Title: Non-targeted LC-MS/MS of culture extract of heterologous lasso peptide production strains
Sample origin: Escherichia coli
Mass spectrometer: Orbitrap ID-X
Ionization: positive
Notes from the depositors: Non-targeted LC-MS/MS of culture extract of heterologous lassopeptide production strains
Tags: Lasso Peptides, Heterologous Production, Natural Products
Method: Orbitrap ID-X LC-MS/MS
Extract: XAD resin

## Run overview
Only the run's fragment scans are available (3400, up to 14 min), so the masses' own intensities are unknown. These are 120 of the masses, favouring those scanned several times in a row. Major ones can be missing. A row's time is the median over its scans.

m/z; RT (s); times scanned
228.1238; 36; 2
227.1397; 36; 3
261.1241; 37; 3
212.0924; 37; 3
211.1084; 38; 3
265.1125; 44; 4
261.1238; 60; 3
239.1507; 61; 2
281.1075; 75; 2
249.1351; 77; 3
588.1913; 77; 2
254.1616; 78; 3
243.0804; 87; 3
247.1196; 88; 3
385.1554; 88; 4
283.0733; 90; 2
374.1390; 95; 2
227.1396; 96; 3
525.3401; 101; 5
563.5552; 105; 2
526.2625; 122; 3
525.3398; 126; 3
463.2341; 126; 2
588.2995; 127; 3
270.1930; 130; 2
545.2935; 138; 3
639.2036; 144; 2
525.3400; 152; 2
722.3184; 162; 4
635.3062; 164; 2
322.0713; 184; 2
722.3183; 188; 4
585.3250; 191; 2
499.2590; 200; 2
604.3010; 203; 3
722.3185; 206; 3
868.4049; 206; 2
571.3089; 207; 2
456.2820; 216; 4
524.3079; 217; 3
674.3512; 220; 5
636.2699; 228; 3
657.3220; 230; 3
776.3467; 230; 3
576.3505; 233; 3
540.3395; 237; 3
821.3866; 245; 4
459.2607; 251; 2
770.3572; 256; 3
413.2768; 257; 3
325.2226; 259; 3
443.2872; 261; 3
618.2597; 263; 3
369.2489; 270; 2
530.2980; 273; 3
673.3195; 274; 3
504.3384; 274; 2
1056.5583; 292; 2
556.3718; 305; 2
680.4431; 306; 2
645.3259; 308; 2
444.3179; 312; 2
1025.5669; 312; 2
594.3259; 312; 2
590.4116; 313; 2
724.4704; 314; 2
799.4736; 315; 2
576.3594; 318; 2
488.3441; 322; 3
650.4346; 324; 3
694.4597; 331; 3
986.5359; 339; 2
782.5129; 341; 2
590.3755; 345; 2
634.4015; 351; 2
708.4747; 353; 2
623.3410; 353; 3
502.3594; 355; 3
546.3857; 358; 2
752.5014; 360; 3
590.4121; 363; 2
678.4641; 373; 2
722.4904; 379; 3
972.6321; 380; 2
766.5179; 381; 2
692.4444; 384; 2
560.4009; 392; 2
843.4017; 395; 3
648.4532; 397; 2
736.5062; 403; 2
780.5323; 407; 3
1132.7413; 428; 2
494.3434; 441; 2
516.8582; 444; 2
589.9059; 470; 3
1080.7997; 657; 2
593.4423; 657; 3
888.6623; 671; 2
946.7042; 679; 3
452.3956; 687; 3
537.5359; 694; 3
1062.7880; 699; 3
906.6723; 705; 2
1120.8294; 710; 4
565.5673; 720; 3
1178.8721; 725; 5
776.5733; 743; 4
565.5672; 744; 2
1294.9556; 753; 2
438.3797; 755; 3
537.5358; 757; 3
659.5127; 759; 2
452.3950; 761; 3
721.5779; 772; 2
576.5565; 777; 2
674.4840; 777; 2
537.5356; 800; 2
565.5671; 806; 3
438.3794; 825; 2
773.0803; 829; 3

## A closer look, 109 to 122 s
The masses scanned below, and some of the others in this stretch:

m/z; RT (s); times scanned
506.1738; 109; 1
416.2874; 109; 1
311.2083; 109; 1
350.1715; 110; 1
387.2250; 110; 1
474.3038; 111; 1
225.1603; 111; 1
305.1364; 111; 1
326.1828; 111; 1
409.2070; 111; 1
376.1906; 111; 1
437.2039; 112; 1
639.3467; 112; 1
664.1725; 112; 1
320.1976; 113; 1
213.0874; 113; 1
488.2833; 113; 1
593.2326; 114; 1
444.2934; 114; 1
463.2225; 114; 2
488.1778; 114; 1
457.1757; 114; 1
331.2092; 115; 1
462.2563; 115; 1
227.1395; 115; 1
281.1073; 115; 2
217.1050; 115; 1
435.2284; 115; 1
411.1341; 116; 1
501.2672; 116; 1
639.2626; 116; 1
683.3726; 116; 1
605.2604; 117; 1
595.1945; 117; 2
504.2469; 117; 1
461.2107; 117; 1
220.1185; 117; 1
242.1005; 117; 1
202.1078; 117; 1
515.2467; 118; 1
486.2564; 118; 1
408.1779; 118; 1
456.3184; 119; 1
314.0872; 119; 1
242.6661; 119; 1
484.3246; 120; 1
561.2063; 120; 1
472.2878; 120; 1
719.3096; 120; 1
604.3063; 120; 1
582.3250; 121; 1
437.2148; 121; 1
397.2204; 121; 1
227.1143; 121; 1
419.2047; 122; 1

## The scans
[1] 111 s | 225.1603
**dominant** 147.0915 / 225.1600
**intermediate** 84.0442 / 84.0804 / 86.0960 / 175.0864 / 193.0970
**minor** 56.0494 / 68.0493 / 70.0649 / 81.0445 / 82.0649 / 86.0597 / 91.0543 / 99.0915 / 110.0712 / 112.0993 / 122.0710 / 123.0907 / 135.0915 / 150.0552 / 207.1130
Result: Tentative composition C12H21N2O2+.
Assigned peaks: m/z 56.0494 C3H6N+ loss of C9H15NO2 | m/z 68.0493 C4H6N+ loss of C8H15NO2 | m/z 70.0649 C4H8N+ loss of C8H13NO2 | m/z 81.0445 C4H5N2+ loss of C8H16O2 | m/z 82.0649 C5H8N+ loss of C7H13NO2 | m/z 84.0442 C4H6NO+ loss of C8H15NO | m/z 84.0804 C5H10N+ loss of C7H11NO2 | m/z 86.0597 C4H8NO+ loss of C8H13NO | m/z 86.0960 C5H12N+ loss of C7H9NO2 | m/z 91.0543 C7H7+ loss of C5H14N2O2 | m/z 99.0915 C5H11N2+ loss of C7H10O2 | m/z 135.0915 C8H11N2+ loss of C4H10O2 | m/z 147.0915 C9H11N2+ | m/z 225.1600 precursor

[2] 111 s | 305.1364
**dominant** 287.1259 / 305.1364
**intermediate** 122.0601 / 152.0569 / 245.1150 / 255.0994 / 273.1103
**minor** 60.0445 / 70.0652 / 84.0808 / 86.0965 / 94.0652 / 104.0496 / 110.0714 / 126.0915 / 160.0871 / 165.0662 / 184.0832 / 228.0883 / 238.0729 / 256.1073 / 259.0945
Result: Level 4: C13H16N6O3 | [M+H]+.
Assigned peaks: m/z 70.0652 C4H8N+ | m/z 84.0808 C5H10N+ | m/z 86.0965 C5H12N+ | m/z 94.0652 C6H8N+ | m/z 104.0496 C7H6N+ | m/z 110.0714 C5H8N3+ loss of C8H9N3O3 | m/z 122.0601 C7H8NO+ loss of C6H9N5O2 | m/z 126.0915 C7H12NO+ loss of C6H5N5O2 | m/z 152.0569 C5H6N5O+ loss of C8H11NO2 | m/z 165.0662 C8H9N2O2+ loss of C5H8N4O | m/z 184.0832 C6H10N5O2+ loss of C7H7NO | m/z 228.0883 C11H10N5O+ loss of C2H7NO2 | m/z 238.0729 C12H8N5O+ | m/z 245.1150 C11H13N6O+ loss of C2H4O2 | m/z 255.0994 C12H11N6O+ | m/z 259.0945 C11H11N6O2+ loss of C2H6O | m/z 273.1103 C12H13N6O2+ loss of CH4O | m/z 287.1259 C13H15N6O2+ loss of H2O | m/z 305.1364 precursor

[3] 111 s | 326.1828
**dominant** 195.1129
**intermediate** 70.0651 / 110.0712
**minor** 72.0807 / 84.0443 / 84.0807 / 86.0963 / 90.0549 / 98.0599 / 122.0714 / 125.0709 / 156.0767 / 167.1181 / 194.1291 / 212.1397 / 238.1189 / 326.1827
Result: Ion C14H24N5O4+, likely [M+H]+ of C14H23N5O4; structure open.
Assigned peaks: m/z 70.0651 C4H8N+ | m/z 72.0807 C4H10N+ | m/z 84.0807 C5H10N+ | m/z 86.0963 C5H12N+ | m/z 110.0712 C5H8N3+ | m/z 122.0714 C6H8N3+ | m/z 125.0709 C6H9N2O+ | m/z 156.0767 C6H10N3O2+ loss of C8H14N2O2 | m/z 167.1181 C9H15N2O+ loss of C5H9N3O3 | m/z 194.1291 C10H16N3O+ loss of C4H8N2O3 | m/z 195.1129 C10H15N2O2+ loss of C4H9N3O2 | m/z 212.1397 C10H18N3O2+ loss of C4H6N2O2 | m/z 238.1189 C11H16N3O3+ loss of C3H8N2O | m/z 326.1827 precursor

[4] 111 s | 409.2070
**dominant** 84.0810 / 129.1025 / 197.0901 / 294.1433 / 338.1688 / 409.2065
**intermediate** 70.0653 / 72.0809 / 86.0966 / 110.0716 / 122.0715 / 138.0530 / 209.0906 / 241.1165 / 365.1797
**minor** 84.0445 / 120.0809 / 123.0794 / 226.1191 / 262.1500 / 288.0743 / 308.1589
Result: Ion C17H30N4NaO6+, likely [M+Na]+ of C17H30N4O6; structure open.
Assigned peaks: m/z 70.0653 C4H8N+ | m/z 72.0809 C4H10N+ | m/z 84.0445 C4H6NO+ | m/z 84.0810 C5H10N+ | m/z 86.0966 C5H12N+ | m/z 110.0716 C5H8N3+ | m/z 120.0809 C8H10N+ | m/z 122.0715 C6H8N3+ | m/z 129.1025 C6H13N2O+ | m/z 138.0530 C5H9NNaO2+ | m/z 197.0901 C7H14N2NaO3+ | m/z 209.0906 C8H14N2NaO3+ | m/z 226.1191 C10H16N3O3+ loss of C7H14NNaO3 | m/z 241.1165 C9H18N2NaO4+ loss of C8H12N2O2 | m/z 294.1433 C12H21N3NaO4+ loss of C5H9NO2 | m/z 308.1589 C13H23N3NaO4+ loss of C4H7NO2 | m/z 338.1688 C14H25N3NaO5+ loss of C3H5NO | m/z 365.1797 C15H26N4NaO5+ loss of C2H4O | m/z 409.2065 precursor
Structure candidates for C17H30N4O6 [M+Na]+, most likely first: CC(NC(=O)C1CCCN1C(=O)C(NC(=O)C(N)C(C)O)C(C)C)C(=O)O (in silico) 12% | CC(C)C(NC(=O)C(N)C(C)O)C(=O)N1CCCC1C(=O)N(C)CC(=O)O 6% | other 82%

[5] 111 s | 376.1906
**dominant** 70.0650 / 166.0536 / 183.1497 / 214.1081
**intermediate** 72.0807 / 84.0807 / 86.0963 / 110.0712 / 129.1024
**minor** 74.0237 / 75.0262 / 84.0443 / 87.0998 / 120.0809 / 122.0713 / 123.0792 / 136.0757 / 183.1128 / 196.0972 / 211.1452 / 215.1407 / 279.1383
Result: Ion C16H30N3O5S+, likely [M+H]+ of C16H29N3O5S; structure open.
Assigned peaks: m/z 70.0650 C4H8N+ | m/z 72.0807 C4H10N+ | m/z 74.0237 C2H4NO2+ | m/z 75.0262 C3H7S+ | m/z 84.0443 C4H6NO+ | m/z 84.0807 C5H10N+ | m/z 86.0963 C5H12N+ | m/z 110.0712 C5H8N3+ | m/z 120.0809 C8H10N+ | m/z 122.0713 C6H8N3+ | m/z 129.1024 C6H13N2O+ | m/z 136.0757 C8H10NO+ | m/z 166.0536 C5H12NO3S+ | m/z 183.1128 C9H15N2O2+ loss of C7H15NO3S | m/z 183.1497 C10H19N2O+ loss of C6H11NO4S | m/z 196.0972 C10H14NO3+ loss of C6H16N2O2S | m/z 211.1452 C11H19N2O2+ loss of C5H11NO3S | m/z 214.1081 C10H16NO4+ loss of C6H14N2OS | m/z 279.1383 C11H23N2O4S+ loss of C5H7NO

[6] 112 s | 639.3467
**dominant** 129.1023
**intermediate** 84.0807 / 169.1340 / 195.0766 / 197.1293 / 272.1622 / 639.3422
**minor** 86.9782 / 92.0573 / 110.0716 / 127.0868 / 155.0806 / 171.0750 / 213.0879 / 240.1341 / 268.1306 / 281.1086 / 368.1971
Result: Fragments with one fitting formula: 169.1340 C9H17N2O+, 129.1023 C6H13N2O+, 127.0868 C6H11N2O+, 110.0716 C5H8N3+, 84.0807 C5H10N+. Possible markers: 84.0807 (lysine or pipecolate immonium).

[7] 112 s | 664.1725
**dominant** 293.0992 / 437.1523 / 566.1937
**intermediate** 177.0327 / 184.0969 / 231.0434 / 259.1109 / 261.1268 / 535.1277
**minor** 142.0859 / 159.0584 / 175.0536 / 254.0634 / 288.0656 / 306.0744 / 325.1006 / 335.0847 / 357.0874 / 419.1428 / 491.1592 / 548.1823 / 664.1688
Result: Neutral losses: H3PO4 to 566.1937, C5H7NO3 to 535.1277.

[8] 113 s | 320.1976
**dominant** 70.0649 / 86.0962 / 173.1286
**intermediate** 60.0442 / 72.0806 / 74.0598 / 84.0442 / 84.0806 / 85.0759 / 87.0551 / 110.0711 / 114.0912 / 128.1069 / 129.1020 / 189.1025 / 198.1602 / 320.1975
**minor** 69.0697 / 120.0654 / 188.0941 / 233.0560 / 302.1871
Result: Tentative composition C17H26N3O3+. A better scan would help confirm this.
Assigned peaks: m/z 60.0442 C2H6NO+ | m/z 69.0697 C5H9+ | m/z 70.0649 C4H8N+ | m/z 72.0806 C4H10N+ | m/z 74.0598 C3H8NO+ | m/z 84.0442 C4H6NO+ | m/z 84.0806 C5H10N+ | m/z 85.0759 C4H9N2+ | m/z 86.0962 C5H12N+ | m/z 87.0551 C3H7N2O+ | m/z 110.0711 C5H8N3+ | m/z 114.0912 C6H12NO+ | m/z 120.0654 C4H10NO3+ | m/z 128.1069 C7H14NO+ loss of C10H12N2O2 | m/z 129.1020 C6H13N2O+ loss of C11H13NO2 | m/z 173.1286 C8H17N2O2+ loss of C9H9NO | m/z 189.1025 C11H13N2O+ loss of C6H13NO2 | m/z 198.1602 C10H20N3O+ loss of C7H6O2 | m/z 302.1871 C17H24N3O2+ loss of H2O | m/z 320.1975 precursor

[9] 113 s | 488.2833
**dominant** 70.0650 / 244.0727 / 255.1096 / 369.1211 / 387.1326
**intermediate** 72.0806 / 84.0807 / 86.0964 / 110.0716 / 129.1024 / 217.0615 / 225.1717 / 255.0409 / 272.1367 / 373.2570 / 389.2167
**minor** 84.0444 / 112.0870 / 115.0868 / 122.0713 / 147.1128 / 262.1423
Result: Ion C20H38N7O7+, likely [M+H]+ of C20H37N7O7; structure open. A better scan would help confirm this.
Assigned peaks: m/z 70.0650 C4H8N+ | m/z 72.0806 C4H10N+ | m/z 84.0444 C4H6NO+ | m/z 84.0807 C5H10N+ | m/z 86.0964 C5H12N+ | m/z 110.0716 C5H8N3+ | m/z 112.0870 C5H10N3+ | m/z 115.0868 C5H11N2O+ | m/z 122.0713 C6H8N3+ | m/z 129.1024 C6H13N2O+ | m/z 147.1128 C6H15N2O2+ | m/z 217.0615 C11H9N2O3+ | m/z 225.1717 C11H21N4O+ | m/z 244.0727 C12H10N3O3+ | m/z 255.1096 C10H15N4O4+ | m/z 373.2570 C16H33N6O4+ loss of C4H5NO3

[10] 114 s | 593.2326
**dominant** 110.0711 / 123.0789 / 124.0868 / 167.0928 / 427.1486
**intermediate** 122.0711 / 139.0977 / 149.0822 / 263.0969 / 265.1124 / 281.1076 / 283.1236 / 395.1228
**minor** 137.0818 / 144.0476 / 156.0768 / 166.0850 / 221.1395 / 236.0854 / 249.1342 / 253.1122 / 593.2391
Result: Fragments with one fitting formula: 167.0928 C7H11N4O+, 149.0822 C7H9N4+, 139.0977 C6H11N4+, 124.0868 C6H10N3+, 122.0711 C6H8N3+, 110.0711 C5H8N3+. Possible markers: 110.0711 (histidine immonium).

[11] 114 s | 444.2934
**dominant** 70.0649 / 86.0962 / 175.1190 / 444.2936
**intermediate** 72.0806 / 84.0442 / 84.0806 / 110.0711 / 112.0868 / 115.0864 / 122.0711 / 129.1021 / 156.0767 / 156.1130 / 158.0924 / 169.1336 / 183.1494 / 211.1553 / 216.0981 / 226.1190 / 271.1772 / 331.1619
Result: Ion C19H38N7O5+, likely [M+H]+ of C19H37N7O5; structure open.
Assigned peaks: m/z 70.0649 C4H8N+ | m/z 72.0806 C4H10N+ | m/z 84.0442 C4H6NO+ | m/z 84.0806 C5H10N+ | m/z 86.0962 C5H12N+ | m/z 110.0711 C5H8N3+ | m/z 112.0868 C5H10N3+ | m/z 115.0864 C5H11N2O+ | m/z 122.0711 C6H8N3+ | m/z 129.1021 C6H13N2O+ | m/z 156.0767 C6H10N3O2+ | m/z 156.1130 C7H14N3O+ | m/z 158.0924 C6H12N3O2+ | m/z 169.1336 C9H17N2O+ | m/z 175.1190 C6H15N4O2+ | m/z 183.1494 C10H19N2O+ | m/z 211.1553 C10H19N4O+ | m/z 216.0981 C8H14N3O4+ | m/z 226.1190 C10H16N3O3+ | m/z 271.1772 C12H23N4O3+ loss of C7H15N3O2 | m/z 444.2936 precursor

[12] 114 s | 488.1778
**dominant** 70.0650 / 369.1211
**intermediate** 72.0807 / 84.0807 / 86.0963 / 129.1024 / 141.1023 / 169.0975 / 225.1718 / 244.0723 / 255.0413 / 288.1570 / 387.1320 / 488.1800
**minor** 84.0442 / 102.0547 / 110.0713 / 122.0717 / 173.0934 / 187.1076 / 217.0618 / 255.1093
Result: Fragments with one fitting formula: 169.0975 C8H13N2O2+, 141.1023 C7H13N2O+, 129.1024 C6H13N2O+, 110.0713 C5H8N3+, 102.0547 C4H8NO2+, 86.0963 C5H12N+, 84.0807 C5H10N+, 84.0442 C4H6NO+, 72.0807 C4H10N+, 70.0650 C4H8N+. Possible markers: 86.0963 (leucine or isoleucine immonium), 84.0807 (lysine or pipecolate immonium), 70.0650 (proline immonium).

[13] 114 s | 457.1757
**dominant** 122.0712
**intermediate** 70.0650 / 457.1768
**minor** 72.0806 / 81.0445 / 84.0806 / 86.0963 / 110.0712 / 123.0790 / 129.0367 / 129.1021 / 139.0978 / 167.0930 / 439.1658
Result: Fragments with one fitting formula: 139.0978 C6H11N4+, 122.0712 C6H8N3+, 70.0650 C4H8N+. Candidate ion formulas, none certain: C19H29N4O7S+ 0.36.

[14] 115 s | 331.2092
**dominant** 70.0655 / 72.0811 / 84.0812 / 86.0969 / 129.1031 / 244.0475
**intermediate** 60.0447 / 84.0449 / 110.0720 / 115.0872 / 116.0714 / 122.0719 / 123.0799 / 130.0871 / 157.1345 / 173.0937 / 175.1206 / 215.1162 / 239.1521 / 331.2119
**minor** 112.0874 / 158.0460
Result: Ion C13H27N6O4+, likely [M+H]+ of C13H26N6O4; structure open.
Assigned peaks: m/z 60.0447 C2H6NO+ | m/z 70.0655 C4H8N+ | m/z 72.0811 C4H10N+ | m/z 84.0449 C4H6NO+ | m/z 84.0812 C5H10N+ | m/z 86.0969 C5H12N+ | m/z 110.0720 C5H8N3+ | m/z 112.0874 C5H10N3+ | m/z 115.0872 C5H11N2O+ | m/z 116.0714 C5H10NO2+ | m/z 122.0719 C6H8N3+ | m/z 123.0799 C8H11O+ | m/z 129.1031 C6H13N2O+ | m/z 130.0871 C6H12NO2+ | m/z 157.1345 C8H17N2O+ loss of C5H10N4O3 | m/z 158.0460 C7H4N5+ | m/z 331.2119 precursor

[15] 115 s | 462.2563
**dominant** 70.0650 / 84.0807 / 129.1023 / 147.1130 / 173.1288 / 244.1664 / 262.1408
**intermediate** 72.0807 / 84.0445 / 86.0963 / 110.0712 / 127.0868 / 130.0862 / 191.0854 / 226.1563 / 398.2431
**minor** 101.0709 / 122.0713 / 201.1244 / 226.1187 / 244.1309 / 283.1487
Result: Ion C19H36N5O8+, likely [M+H]+ of C19H35N5O8; structure open. Class: Polypeptides.
Assigned peaks: m/z 70.0650 C4H8N+ | m/z 72.0807 C4H10N+ | m/z 84.0445 C4H6NO+ | m/z 84.0807 C5H10N+ | m/z 86.0963 C5H12N+ | m/z 101.0709 C4H9N2O+ | m/z 110.0712 C5H8N3+ | m/z 122.0713 C6H8N3+ | m/z 127.0868 C6H11N2O+ | m/z 129.1023 C6H13N2O+ | m/z 130.0862 C6H12NO2+ | m/z 147.1130 C6H15N2O2+ | m/z 173.1288 C8H17N2O2+ | m/z 191.0854 C15H11+ | m/z 201.1244 C9H17N2O3+ | m/z 226.1187 C10H16N3O3+ | m/z 244.1664 C11H22N3O3+ | m/z 262.1408 C10H20N3O5+
Structure candidates for C19H35N5O8 [M+H]+, most likely first: CC(C)CC(NC(=O)C(N)CO)C(=O)NC(CC(=O)O)C(=O)NC(CCCCN)C(=O)O (in silico) 8% | CCC(C)C(NC(=O)C(N)CO)C(=O)NC(CC(=O)O)C(=O)NC(CCCCN)C(=O)O (in silico) 5% | other 87%

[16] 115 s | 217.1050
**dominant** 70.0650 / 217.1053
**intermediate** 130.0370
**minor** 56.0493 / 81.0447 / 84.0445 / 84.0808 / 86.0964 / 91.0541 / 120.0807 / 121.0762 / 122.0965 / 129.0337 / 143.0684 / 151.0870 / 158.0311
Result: Fragments with one fitting formula: 151.0870 C8H11N2O+, 120.0807 C8H10N+, 86.0964 C5H12N+, 84.0808 C5H10N+, 84.0445 C4H6NO+, 70.0650 C4H8N+. Possible markers: 70.0650 (proline immonium).

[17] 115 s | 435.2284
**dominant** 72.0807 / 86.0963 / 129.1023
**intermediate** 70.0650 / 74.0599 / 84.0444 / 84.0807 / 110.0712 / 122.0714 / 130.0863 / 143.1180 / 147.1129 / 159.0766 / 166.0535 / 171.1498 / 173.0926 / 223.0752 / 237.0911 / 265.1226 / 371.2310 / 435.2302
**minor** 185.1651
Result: Ion C18H35N4O6S+, likely [M+H]+ of C18H34N4O6S; structure open.
Assigned peaks: m/z 70.0650 C4H8N+ | m/z 72.0807 C4H10N+ | m/z 74.0599 C3H8NO+ | m/z 84.0444 C4H6NO+ | m/z 84.0807 C5H10N+ | m/z 86.0963 C5H12N+ | m/z 110.0712 C5H8N3+ | m/z 122.0714 C6H8N3+ | m/z 129.1023 C6H13N2O+ | m/z 130.0863 C6H12NO2+ | m/z 143.1180 C7H15N2O+ | m/z 147.1129 C6H15N2O2+ | m/z 159.0766 C6H11N2O3+ | m/z 166.0535 C5H12NO3S+ | m/z 171.1498 C9H19N2O+ | m/z 173.0926 C7H13N2O3+ | m/z 185.1651 C10H21N2O+ | m/z 265.1226 C10H21N2O4S+ loss of C8H14N2O2 | m/z 435.2302 precursor

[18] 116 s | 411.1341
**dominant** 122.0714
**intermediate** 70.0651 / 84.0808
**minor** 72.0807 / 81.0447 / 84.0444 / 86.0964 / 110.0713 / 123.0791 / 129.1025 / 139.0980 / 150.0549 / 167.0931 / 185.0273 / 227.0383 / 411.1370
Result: Fragments with one fitting formula: 139.0980 C6H11N4+, 129.1025 C6H13N2O+, 122.0714 C6H8N3+, 110.0713 C5H8N3+, 86.0964 C5H12N+, 84.0808 C5H10N+, 84.0444 C4H6NO+, 81.0447 C4H5N2+, 72.0807 C4H10N+, 70.0651 C4H8N+. Possible markers: 70.0651 (proline immonium). Candidate ion formulas, none certain: C17H23N4O6S+ 0.45.

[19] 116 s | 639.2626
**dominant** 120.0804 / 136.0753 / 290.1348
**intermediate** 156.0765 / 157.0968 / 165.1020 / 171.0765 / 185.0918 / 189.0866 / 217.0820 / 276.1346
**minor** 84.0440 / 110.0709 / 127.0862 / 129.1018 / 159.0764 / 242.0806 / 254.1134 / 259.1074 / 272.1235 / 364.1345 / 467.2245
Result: Fragments with one fitting formula: 171.0765 C7H11N2O3+, 159.0764 C6H11N2O3+, 156.0765 C6H10N3O2+, 120.0804 C8H10N+, 110.0709 C5H8N3+, 84.0440 C4H6NO+. Possible markers: 120.0804 (phenylalanine immonium).

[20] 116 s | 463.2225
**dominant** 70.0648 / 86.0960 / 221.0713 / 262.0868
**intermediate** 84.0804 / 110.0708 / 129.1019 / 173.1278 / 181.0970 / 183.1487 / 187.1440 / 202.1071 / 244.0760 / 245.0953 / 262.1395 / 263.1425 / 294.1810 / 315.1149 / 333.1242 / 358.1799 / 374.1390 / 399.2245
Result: Ion C19H35N4O7S+, likely [M+H]+ of C19H34N4O7S; structure open.
Assigned peaks: m/z 70.0648 C4H8N+ | m/z 84.0804 C5H10N+ | m/z 86.0960 C5H12N+ | m/z 110.0708 C5H8N3+ | m/z 129.1019 C6H13N2O+ | m/z 173.1278 C8H17N2O2+ | m/z 181.0970 C9H13N2O2+ | m/z 183.1487 C10H19N2O+ | m/z 187.1440 C9H19N2O2+ | m/z 202.1071 C9H16NO4+ | m/z 262.1395 C10H20N3O5+ | m/z 263.1425 C11H23N2O3S+ | m/z 294.1810 C15H24N3O3+ loss of C4H11NO4S | m/z 315.1149 C14H21NO5S+• | m/z 358.1799 C16H28N3O4S+ loss of C3H7NO3 | m/z 374.1390 C15H24N3O6S+ loss of C4H11NO | m/z 399.2245 C18H31N4O6+ loss of CH4OS

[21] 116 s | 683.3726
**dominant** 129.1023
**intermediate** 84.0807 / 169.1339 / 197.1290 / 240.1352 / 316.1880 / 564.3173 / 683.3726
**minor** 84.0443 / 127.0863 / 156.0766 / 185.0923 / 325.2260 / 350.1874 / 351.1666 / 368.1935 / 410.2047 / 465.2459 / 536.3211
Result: Ion C30H51N8O10+, likely [M+H]+ of C30H50N8O10; structure open.
Assigned peaks: m/z 84.0443 C4H6NO+ | m/z 84.0807 C5H10N+ | m/z 129.1023 C6H13N2O+ | m/z 156.0766 C6H10N3O2+ | m/z 169.1339 C9H17N2O+ | m/z 185.0923 C8H13N2O3+ | m/z 197.1290 C10H17N2O2+ | m/z 240.1352 C11H18N3O3+ | m/z 368.1935 C16H26N5O5+ | m/z 683.3726 precursor
Structure candidates for C30H50N8O10 [M+H]+, most likely first: CC(C)C(NC(=O)C1CCCN1C(=O)C(CCCCN)NC(=O)C(CCC(N)=O)NC(=O)C1CCC(=O)N1)C(=O)NC(C(=O)O)C(C)O (in silico) 15% | other 85%

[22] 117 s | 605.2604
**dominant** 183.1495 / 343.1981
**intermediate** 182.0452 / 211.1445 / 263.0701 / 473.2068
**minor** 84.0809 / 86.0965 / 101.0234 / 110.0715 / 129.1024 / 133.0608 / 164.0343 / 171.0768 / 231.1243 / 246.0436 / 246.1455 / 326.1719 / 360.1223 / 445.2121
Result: Fragments with one fitting formula: 171.0768 C7H11N2O3+, 129.1024 C6H13N2O+, 101.0234 C4H5O3+, 86.0965 C5H12N+.

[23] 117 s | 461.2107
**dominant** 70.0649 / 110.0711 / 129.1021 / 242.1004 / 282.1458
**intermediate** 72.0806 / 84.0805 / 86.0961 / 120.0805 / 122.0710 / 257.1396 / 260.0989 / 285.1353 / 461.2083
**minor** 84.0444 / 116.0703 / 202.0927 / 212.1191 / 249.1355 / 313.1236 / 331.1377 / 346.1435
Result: Tentative composition C18H34N2NaO10+. Another ion of the same compound would help confirm this.
Assigned peaks: m/z 70.0649 C4H8N+ | m/z 72.0806 C4H10N+ | m/z 84.0444 C4H6NO+ | m/z 84.0805 C5H10N+ | m/z 86.0961 C5H12N+ | m/z 116.0703 C5H10NO2+ | m/z 120.0805 C8H10N+ | m/z 129.1021 C6H13N2O+ | m/z 242.1004 C9H17NNaO5+ | m/z 257.1396 C13H21O5+ | m/z 260.0989 C7H18NO9+ | m/z 313.1236 C10H21N2O9+ loss of C8H13NaO | m/z 461.2083 precursor

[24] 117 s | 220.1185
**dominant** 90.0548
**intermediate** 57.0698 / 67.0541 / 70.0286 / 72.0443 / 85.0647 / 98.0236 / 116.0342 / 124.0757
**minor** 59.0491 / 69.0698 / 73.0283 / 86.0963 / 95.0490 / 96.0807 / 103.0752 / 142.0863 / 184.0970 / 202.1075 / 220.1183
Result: [M+H]+, C9H17NO5, CC(C)(CO)C(O)C(=O)NCCC(=O)O, pantothenic acid [level 2] Isomers are not excluded.
Assigned peaks: m/z 57.0698 C4H9+ loss of C5H9NO5 | m/z 59.0491 C3H7O+ loss of C6H11NO4 | m/z 67.0541 C5H7+ loss of C4H11NO5 | m/z 69.0698 C5H9+ loss of C4H9NO5 | m/z 70.0286 C3H4NO+ loss of C6H14O4 | m/z 72.0443 C3H6NO+ loss of C6H12O4 | m/z 73.0283 C3H5O2+ loss of C6H13NO3 | m/z 85.0647 C5H9O+ loss of C4H9NO4 | m/z 86.0963 C5H12N+ loss of C4H6O5 | m/z 90.0548 C3H8NO2+ loss of C6H10O3 | m/z 95.0490 C6H7O+ | m/z 96.0807 C6H10N+ loss of C3H8O5 | m/z 98.0236 C4H4NO2+ | m/z 103.0752 C5H11O2+ loss of C4H7NO3 | m/z 116.0342 C4H6NO3+ loss of C5H12O2 | m/z 124.0757 C7H10NO+ | m/z 142.0863 C7H12NO2+ loss of C2H6O3 | m/z 184.0970 C9H14NO3+ loss of 2 H2O | m/z 202.1075 C9H16NO4+ loss of H2O | m/z 220.1183 precursor

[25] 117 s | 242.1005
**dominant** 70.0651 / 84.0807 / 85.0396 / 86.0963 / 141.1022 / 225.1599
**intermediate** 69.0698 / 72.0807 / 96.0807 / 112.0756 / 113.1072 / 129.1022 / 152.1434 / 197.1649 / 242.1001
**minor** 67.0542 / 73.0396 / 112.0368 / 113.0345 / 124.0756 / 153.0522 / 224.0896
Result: Elutes with scan 24, and together they fit one molecule, C9H17NO5, as [M+H]+ there and [M+Na]+ here. So this ion is probably C9H17NNaO5+.
Assigned peaks: m/z 67.0542 C5H7+ loss of C4H10NNaO5 | m/z 69.0698 C5H9+ loss of C4H8NNaO5 | m/z 70.0651 C4H8N+ loss of C5H9NaO5 | m/z 72.0807 C4H10N+ loss of C5H7NaO5 | m/z 84.0807 C5H10N+ loss of C4H7NaO5 | m/z 86.0963 C5H12N+ loss of C4H5NaO5 | m/z 96.0807 C6H10N+ loss of C3H7NaO5 | m/z 112.0368 C3H7NNaO2+ loss of C6H10O3 | m/z 112.0756 C6H10NO+ loss of C3H7NaO4 | m/z 124.0756 C7H10NO+ | m/z 153.0522 C6H10NaO3+ loss of C3H7NO2 | m/z 224.0896 C9H15NNaO4+ loss of H2O | m/z 242.1001 precursor

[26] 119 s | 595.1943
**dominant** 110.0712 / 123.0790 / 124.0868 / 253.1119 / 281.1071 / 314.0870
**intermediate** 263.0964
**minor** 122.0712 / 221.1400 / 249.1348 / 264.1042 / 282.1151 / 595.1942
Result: Fragments with one fitting formula: 124.0868 C6H10N3+, 110.0712 C5H8N3+. Possible markers: 110.0712 (histidine immonium).

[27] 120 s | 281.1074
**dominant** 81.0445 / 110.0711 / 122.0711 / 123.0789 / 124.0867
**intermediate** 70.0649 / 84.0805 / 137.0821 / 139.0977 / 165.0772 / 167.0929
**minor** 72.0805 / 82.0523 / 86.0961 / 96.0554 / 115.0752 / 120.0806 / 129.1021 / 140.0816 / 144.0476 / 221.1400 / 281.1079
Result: Ion C12H17N4O2S+, likely [M+H]+ of C12H16N4O2S; structure open.
Assigned peaks: m/z 70.0649 C4H8N+ | m/z 81.0445 C4H5N2+ | m/z 84.0805 C5H10N+ loss of C7H7N3O2S | m/z 86.0961 C5H12N+ loss of C7H5N3O2S | m/z 110.0711 C5H8N3+ loss of C7H9NO2S | m/z 115.0752 C6H11O2+ loss of C6H6N4S | m/z 120.0806 C8H10N+ loss of C4H7N3O2S | m/z 122.0711 C6H8N3+ loss of C6H9NO2S | m/z 123.0789 C6H9N3+• | m/z 124.0867 C6H10N3+ loss of C6H7NO2S | m/z 137.0821 C6H9N4+ loss of C6H8O2S | m/z 139.0977 C6H11N4+ loss of C6H6O2S | m/z 144.0476 C6H10NOS+ loss of C6H7N3O | m/z 165.0772 C7H9N4O+ loss of C5H8OS | m/z 167.0929 C7H11N4O+ loss of C5H6OS | m/z 281.1079 precursor
Structure candidates for C12H16N4O2S [M+H]+, most likely first: Cc1ncc(Cn2c(C)c(CCO)sc2=O)c(N)n1 20% | other 80%

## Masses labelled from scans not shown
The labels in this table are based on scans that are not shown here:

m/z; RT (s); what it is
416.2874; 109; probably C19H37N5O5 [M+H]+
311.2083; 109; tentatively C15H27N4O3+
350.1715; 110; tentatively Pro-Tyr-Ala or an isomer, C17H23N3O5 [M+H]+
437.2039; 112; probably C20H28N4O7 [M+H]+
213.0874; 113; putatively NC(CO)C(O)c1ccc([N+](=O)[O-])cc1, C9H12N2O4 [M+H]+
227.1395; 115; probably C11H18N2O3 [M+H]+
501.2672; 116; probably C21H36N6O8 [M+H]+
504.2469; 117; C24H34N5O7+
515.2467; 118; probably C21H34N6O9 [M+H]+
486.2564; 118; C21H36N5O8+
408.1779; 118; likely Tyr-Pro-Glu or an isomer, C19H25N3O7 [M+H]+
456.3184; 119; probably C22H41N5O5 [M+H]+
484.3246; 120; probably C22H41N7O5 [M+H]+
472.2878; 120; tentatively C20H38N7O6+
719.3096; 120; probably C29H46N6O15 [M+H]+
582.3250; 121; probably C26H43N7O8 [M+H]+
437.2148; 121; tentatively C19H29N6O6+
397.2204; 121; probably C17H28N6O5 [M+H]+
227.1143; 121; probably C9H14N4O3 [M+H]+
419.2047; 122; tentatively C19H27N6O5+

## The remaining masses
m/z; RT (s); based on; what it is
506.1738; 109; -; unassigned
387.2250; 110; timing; probably [M+H]+ of the molecule that gives 409.2070 (C17H30N4O6)
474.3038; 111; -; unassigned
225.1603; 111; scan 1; tentatively C12H21N2O2+
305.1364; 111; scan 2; probably C13H16N6O3 [M+H]+
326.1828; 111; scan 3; probably C14H23N5O4 [M+H]+
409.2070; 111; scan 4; probably C17H30N4O6 [M+Na]+
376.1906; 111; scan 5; probably C16H29N3O5S [M+H]+
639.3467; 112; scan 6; unassigned
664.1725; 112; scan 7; unassigned
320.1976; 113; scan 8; tentatively C17H26N3O3+
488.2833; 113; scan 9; probably C20H37N7O7 [M+H]+
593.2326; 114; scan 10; unassigned
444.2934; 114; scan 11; probably C19H37N7O5 [M+H]+
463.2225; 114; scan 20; probably C19H34N4O7S [M+H]+
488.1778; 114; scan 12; unassigned
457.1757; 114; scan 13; unassigned
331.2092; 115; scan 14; probably C13H26N6O4 [M+H]+
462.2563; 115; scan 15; probably C19H35N5O8 [M+H]+
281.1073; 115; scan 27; probably C12H16N4O2S [M+H]+
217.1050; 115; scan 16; unassigned
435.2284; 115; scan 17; probably C18H34N4O6S [M+H]+
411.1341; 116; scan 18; unassigned
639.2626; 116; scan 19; unassigned
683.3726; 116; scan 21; probably C30H50N8O10 [M+H]+
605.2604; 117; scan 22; unassigned
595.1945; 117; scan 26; unassigned
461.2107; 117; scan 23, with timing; probably [2M+Na]+ of the molecule that gives 220.1185 (putatively pantothenic acid)
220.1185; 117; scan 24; putatively pantothenic acid, C9H17NO5 [M+H]+
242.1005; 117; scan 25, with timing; probably [M+Na]+ of the molecule that gives 220.1185 (putatively pantothenic acid)
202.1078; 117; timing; probably [M+H-H2O]+ of the molecule that gives 220.1185 (putatively pantothenic acid)
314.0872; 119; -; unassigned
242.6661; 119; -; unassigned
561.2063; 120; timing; probably [2M+H]+ of the molecule that gives 281.1073 (C12H16N4O2S)
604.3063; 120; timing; probably [M+Na]+ of the molecule that gives 582.3250 (C26H43N7O8)

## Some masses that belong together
- At 111 s, 2 masses probably come from one molecule, C17H30N4O6: 409.2070 [M+Na]+ and 387.2250 [M+H]+.
- At 115 s, 2 masses probably come from one molecule, C12H16N4O2S: 281.1073 [M+H]+ and 561.2063 [2M+H]+.
- At 117 s, 4 masses probably come from one molecule, putatively pantothenic acid (C9H17NO5): 220.1185 [M+H]+, 242.1005 [M+Na]+, 202.1078 [M+H-H2O]+ and 461.2107 [2M+Na]+.
- At 121 s, 2 masses probably come from one molecule, C26H43N7O8: 582.3250 [M+H]+ and 604.3063 [M+Na]+.